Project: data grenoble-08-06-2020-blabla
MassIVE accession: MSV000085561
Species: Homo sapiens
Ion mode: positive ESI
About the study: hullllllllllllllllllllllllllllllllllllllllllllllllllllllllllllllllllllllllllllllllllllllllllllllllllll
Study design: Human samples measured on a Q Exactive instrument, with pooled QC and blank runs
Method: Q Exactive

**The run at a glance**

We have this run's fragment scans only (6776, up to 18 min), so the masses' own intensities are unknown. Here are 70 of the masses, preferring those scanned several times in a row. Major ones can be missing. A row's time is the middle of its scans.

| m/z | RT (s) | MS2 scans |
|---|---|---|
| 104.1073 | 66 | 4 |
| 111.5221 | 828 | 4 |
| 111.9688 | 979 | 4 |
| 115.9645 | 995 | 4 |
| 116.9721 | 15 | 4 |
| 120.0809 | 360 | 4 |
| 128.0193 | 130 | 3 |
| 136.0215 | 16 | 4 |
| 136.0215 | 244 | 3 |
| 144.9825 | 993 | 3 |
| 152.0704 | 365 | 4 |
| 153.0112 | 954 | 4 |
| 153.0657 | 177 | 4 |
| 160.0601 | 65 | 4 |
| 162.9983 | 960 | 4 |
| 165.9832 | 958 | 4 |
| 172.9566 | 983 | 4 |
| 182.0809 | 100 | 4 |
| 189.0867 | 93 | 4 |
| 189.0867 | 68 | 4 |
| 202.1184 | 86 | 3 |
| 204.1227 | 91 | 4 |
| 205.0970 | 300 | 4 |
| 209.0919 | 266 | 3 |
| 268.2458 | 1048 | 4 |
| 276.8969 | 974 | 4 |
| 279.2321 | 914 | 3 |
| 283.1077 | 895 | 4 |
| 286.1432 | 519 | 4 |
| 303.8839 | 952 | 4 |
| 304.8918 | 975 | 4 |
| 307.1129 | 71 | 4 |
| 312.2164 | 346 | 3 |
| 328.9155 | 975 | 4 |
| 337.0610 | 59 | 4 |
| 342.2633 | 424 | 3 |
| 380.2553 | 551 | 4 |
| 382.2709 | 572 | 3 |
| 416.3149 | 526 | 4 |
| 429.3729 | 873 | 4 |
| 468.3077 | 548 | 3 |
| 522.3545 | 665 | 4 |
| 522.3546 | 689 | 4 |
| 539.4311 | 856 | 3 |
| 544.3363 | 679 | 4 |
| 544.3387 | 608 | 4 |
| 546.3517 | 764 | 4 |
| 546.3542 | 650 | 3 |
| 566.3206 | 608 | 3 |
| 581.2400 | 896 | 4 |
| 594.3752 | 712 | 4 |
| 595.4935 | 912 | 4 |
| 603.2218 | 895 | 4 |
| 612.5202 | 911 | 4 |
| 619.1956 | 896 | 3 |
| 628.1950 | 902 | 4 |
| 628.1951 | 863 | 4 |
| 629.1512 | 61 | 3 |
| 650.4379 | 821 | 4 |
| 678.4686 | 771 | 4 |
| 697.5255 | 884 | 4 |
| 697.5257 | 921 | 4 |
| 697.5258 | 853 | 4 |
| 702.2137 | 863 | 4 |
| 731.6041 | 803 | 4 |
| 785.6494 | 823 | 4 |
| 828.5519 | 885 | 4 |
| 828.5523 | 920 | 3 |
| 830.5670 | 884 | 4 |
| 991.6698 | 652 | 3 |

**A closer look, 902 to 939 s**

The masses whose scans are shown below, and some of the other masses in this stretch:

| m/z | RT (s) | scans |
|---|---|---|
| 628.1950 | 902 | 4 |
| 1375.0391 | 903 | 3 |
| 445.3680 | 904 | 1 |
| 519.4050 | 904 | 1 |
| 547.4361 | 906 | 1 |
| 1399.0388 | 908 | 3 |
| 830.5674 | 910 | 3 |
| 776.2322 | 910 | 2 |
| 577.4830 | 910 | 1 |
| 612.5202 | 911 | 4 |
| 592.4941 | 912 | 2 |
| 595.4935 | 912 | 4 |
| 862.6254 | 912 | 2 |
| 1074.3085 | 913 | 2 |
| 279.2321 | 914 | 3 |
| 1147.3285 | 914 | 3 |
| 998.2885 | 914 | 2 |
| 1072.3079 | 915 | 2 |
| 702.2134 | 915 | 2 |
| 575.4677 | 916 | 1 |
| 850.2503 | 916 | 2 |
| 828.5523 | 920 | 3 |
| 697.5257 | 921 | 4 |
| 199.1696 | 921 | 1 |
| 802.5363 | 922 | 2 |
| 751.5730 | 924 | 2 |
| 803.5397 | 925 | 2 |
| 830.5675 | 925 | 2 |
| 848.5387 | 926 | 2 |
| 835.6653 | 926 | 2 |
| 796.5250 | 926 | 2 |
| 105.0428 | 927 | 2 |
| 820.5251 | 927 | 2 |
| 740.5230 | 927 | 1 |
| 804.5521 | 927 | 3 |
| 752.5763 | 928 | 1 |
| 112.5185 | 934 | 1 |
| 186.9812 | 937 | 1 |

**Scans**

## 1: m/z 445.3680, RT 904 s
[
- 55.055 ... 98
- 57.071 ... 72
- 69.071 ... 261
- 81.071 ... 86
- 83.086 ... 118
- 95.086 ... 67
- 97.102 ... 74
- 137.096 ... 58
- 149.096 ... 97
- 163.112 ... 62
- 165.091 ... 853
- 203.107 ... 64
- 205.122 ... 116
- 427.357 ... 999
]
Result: The ion is C29H49O3+. (p = 1.00).
Annotated peaks: 427.357 = C29H47O2+ (H2O lost); 205.122 = C13H17O2+; 203.107 = C13H15O2+; 165.091 = C10H13O2+; 163.112 = C11H15O+; 149.096 = C10H13O+; 137.096 = C9H13O+; 97.102 = C7H13+; 95.086 = C7H11+; 83.086 = C6H11+; 81.071 = C6H9+; 69.071 = C5H9+; 57.071 = C4H9+; 55.055 = C4H7+

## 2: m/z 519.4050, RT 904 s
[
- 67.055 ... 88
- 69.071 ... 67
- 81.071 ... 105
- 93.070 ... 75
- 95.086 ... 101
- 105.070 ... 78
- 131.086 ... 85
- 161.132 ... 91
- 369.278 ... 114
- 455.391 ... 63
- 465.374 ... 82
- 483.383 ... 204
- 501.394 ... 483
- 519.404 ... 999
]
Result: The ion is best explained as C32H55O5+.
Annotated peaks: 519.404 = precursor; 501.394 = C32H53O4+ (H2O lost); 483.383 = C32H51O3+ (2 H2O lost); 465.374 = C32H49O2+ (3 H2O lost); 455.391 = C31H51O2+ (CH2O2 + H2O lost); 161.132 = C12H17+; 131.086 = C10H11+; 105.070 = C8H9+; 95.086 = C7H11+; 93.070 = C7H9+; 81.071 = C6H9+; 69.071 = C5H9+; 67.055 = C5H7+

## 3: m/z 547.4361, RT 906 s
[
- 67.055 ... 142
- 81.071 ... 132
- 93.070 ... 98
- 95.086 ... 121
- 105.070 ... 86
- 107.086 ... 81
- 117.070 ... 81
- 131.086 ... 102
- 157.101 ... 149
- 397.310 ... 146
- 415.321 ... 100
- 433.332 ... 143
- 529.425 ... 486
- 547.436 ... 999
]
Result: Tentative composition C34H59O5+. (p = 0.52).
Annotated peaks: 547.436 = precursor; 529.425 = C34H57O4+ (H2O lost); 433.332 = C27H45O4+ (C7H14O lost); 415.321 = C27H43O3+ (C7H16O2 lost); 157.101 = C12H13+; 131.086 = C10H11+; 117.070 = C9H9+; 107.086 = C8H11+; 105.070 = C8H9+; 95.086 = C7H11+; 93.070 = C7H9+; 81.071 = C6H9+; 67.055 = C5H7+

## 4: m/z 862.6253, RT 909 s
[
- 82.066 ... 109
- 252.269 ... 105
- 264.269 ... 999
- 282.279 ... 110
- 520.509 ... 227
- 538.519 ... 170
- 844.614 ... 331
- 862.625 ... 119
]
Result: [M+H]+ of C46H87NO13. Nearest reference: Hex2Cer 18:1;O2/16:0; the fit is partial.
Annotated peaks: 862.625 = precursor; 844.614 = C46H86NO12+ (H2O lost); 538.519 = C34H68NO3+; 520.509 = C34H66NO2+; 282.279 = C18H36NO+; 264.269 = C18H34N+; 252.269 = C17H34N+

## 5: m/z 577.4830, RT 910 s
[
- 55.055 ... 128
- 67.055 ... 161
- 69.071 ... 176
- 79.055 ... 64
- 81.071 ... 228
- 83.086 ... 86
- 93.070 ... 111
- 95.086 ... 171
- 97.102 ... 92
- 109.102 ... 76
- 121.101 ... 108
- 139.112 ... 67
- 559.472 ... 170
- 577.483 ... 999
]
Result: Tentatively the lipid FA 36:3;O4 (C36H66O6, [M+H-H2O]+). (p = 0.66).
Annotated peaks: 577.483 = precursor; 559.472 = C36H63O4+ (H2O lost); 139.112 = C9H15O+; 121.101 = C9H13+; 109.102 = C8H13+; 97.102 = C7H13+; 95.086 = C7H11+; 93.070 = C7H9+; 83.086 = C6H11+; 81.071 = C6H9+; 79.055 = C6H7+; 69.071 = C5H9+; 67.055 = C5H7+; 55.055 = C4H7+

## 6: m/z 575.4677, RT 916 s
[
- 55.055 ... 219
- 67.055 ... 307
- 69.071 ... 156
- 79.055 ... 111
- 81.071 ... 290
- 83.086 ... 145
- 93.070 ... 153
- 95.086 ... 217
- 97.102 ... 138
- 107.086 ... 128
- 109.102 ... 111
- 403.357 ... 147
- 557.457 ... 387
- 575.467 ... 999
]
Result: Tentative composition C36H63O5+.
Annotated peaks: 575.467 = precursor; 557.457 = C36H61O4+ (H2O lost); 403.357 = C27H47O2+ (C9H16O3 lost); 109.102 = C8H13+; 107.086 = C8H11+; 97.102 = C7H13+; 95.086 = C7H11+; 93.070 = C7H9+; 83.086 = C6H11+; 81.071 = C6H9+; 79.055 = C6H7+; 69.071 = C5H9+; 67.055 = C5H7+; 55.055 = C4H7+

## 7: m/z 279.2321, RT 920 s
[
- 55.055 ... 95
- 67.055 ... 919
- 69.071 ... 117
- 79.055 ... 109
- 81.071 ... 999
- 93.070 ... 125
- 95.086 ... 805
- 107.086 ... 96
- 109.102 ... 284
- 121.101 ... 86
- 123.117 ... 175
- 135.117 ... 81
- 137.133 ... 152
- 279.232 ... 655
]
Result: The ion is C18H31O2+. (p = 1.00). Class: Fatty Acyls.
Annotated peaks: 279.232 = precursor; 137.133 = C10H17+ (C8H14O2 lost); 135.117 = C10H15+ (C8H16O2 lost); 123.117 = C9H15+ (C9H16O2 lost); 121.101 = C9H13+ (C9H18O2 lost); 109.102 = C8H13+ (C10H18O2 lost); 107.086 = C8H11+ (C10H20O2 lost); 95.086 = C7H11+ (C11H20O2 lost); 93.070 = C7H9+ (C11H22O2 lost); 81.071 = C6H9+ (C12H22O2 lost); 79.055 = C6H7+; 69.071 = C5H9+; 67.055 = C5H7+; 55.055 = C4H7+

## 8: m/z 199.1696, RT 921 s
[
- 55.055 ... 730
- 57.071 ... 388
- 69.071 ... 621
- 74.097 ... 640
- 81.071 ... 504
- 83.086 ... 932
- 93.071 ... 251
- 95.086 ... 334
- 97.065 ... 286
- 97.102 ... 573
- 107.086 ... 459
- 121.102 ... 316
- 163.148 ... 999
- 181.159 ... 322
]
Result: The ion is C12H23O2+. (p = 1.00).
Annotated peaks: 181.159 = C12H21O+ (H2O lost); 163.148 = C12H19+ (2 H2O lost); 121.102 = C9H13+; 107.086 = C8H11+; 97.102 = C7H13+ (C5H10O2 lost); 97.065 = C6H9O+ (C6H14O lost); 95.086 = C7H11+ (C5H12O2 lost); 93.071 = C7H9+; 83.086 = C6H11+ (C6H12O2 lost); 81.071 = C6H9+ (C6H14O2 lost); 69.071 = C5H9+ (C7H14O2 lost); 57.071 = C4H9+ (C8H14O2 lost); 55.055 = C4H7+ (C8H16O2 lost)

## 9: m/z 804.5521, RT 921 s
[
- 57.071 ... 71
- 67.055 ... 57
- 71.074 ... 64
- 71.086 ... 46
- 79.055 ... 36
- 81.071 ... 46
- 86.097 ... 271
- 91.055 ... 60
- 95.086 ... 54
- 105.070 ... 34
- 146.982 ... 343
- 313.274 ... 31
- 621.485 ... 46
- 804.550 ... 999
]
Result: The ion is C44H80NNaO8P+. (p = 0.96).
Annotated peaks: 804.550 = precursor; 313.274 = C19H37O3+; 146.982 = C2H5NaO4P+; 105.070 = C8H9+; 95.086 = C7H11+; 91.055 = C7H7+; 86.097 = C5H12N+; 81.071 = C6H9+; 79.055 = C6H7+; 71.086 = C5H11+; 67.055 = C5H7+; 57.071 = C4H9+

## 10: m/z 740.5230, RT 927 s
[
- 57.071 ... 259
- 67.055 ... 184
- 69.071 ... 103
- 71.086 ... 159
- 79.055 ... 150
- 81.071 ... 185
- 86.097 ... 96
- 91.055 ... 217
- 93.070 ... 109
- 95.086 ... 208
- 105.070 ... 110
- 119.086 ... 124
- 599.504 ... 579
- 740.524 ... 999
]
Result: The ion is C41H75NO8P+. (p = 1.00). Class: Glycerophospholipids.
Annotated peaks: 740.524 = precursor; 599.504 = C39H67O4+ (C2H8NO4P lost); 119.086 = C9H11+; 105.070 = C8H9+; 95.086 = C7H11+; 93.070 = C7H9+; 91.055 = C7H7+; 86.097 = C5H12N+; 81.071 = C6H9+; 79.055 = C6H7+; 71.086 = C5H11+; 69.071 = C5H9+; 67.055 = C5H7+; 57.071 = C4H9+

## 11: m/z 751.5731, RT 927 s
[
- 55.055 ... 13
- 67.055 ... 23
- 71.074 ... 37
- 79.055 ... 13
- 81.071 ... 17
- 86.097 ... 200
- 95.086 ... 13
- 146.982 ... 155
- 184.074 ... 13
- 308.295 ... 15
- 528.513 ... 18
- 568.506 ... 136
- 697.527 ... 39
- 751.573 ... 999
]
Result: Likely formula C41H81N2O6P ([M+Na]+, ion C41H81N2NaO6P+). (p = 0.97).
Annotated peaks: 751.573 = precursor; 568.506 = C36H67NNaO2+ (C5H14NO4P lost); 308.295 = C20H38NO+; 146.982 = C2H5NaO4P+; 95.086 = C7H11+; 86.097 = C5H12N+; 81.071 = C6H9+; 79.055 = C6H7+; 67.055 = C5H7+; 55.055 = C4H7+

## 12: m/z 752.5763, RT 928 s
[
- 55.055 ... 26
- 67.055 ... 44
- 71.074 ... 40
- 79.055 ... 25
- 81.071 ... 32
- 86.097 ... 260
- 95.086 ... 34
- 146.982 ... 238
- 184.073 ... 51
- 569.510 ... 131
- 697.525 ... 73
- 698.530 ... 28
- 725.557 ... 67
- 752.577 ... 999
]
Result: By mass alone: 95.086 C7H11+, 86.097 C5H12N+, 81.071 C6H9+, 79.055 C6H7+. No formula scored well. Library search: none.

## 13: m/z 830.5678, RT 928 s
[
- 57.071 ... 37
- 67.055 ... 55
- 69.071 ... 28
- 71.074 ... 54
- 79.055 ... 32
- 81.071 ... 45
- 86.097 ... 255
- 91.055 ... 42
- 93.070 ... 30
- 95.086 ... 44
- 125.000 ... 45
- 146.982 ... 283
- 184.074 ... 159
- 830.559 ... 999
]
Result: By mass alone: 95.086 C7H11+, 93.070 C7H9+, 91.055 C7H7+, 86.097 C5H12N+. No formula scored well. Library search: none. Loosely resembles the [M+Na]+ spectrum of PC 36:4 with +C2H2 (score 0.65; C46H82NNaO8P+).

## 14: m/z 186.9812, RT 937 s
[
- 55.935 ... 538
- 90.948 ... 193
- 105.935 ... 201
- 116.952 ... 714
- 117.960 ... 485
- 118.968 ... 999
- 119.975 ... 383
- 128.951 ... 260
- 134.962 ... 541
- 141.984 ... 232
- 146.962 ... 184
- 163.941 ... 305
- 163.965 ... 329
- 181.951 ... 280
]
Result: Reads as inorganic or metal-containing ion. (p = 0.80)

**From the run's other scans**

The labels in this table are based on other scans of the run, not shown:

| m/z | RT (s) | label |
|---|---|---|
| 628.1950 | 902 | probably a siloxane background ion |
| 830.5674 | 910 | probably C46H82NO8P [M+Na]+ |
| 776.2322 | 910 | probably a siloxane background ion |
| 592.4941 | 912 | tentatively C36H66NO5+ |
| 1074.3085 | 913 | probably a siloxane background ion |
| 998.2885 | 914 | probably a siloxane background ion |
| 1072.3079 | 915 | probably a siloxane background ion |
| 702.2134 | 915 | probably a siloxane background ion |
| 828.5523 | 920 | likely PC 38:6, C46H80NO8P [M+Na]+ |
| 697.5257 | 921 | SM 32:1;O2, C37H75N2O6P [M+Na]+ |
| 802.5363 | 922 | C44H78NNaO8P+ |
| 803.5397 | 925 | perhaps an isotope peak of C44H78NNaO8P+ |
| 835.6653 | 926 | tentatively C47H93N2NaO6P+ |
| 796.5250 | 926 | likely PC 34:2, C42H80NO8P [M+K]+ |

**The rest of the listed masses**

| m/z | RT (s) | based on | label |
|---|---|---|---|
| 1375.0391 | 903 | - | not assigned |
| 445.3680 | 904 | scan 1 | C29H49O3+ |
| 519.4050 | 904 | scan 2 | C32H55O5+ |
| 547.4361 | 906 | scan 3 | tentatively C34H59O5+ |
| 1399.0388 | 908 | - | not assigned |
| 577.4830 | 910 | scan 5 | tentatively FA 36:3;O4, C36H66O6 [M+H-H2O]+ |
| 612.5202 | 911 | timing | probably [M+NH4]+ of the molecule that gives 577.4830 (tentatively FA 36:3;O4) |
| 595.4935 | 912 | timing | probably [M+H]+ of the molecule that gives 577.4830 (tentatively FA 36:3;O4) |
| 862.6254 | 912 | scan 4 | tentatively Hex2Cer 18:1;O2/16:0 or an isomer, C46H87NO13 [M+H]+ |
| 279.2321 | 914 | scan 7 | C18H31O2+ |
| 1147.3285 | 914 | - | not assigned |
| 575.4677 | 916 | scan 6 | tentatively C36H63O5+ |
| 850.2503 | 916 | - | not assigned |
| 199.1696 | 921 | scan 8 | C12H23O2+ |
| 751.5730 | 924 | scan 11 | probably C41H81N2O6P [M+Na]+ |
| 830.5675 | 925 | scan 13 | not assigned |
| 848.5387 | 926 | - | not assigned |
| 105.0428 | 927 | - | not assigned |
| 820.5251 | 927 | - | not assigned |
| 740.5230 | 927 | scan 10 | C41H75NO8P+ |
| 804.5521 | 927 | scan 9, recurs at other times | C44H80NNaO8P+ (perhaps background, or a peak's tail) |
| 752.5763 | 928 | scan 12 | not assigned |
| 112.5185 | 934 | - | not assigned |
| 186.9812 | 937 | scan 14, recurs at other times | probably an inorganic or metal-containing ion (perhaps background, or a peak's tail) |

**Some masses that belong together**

- At 910 s, 3 masses probably come from one molecule, tentatively FA 36:3;O4 (C36H66O6): 577.4830 [M+H-H2O]+, 595.4935 [M+H]+ and 612.5202 [M+NH4]+.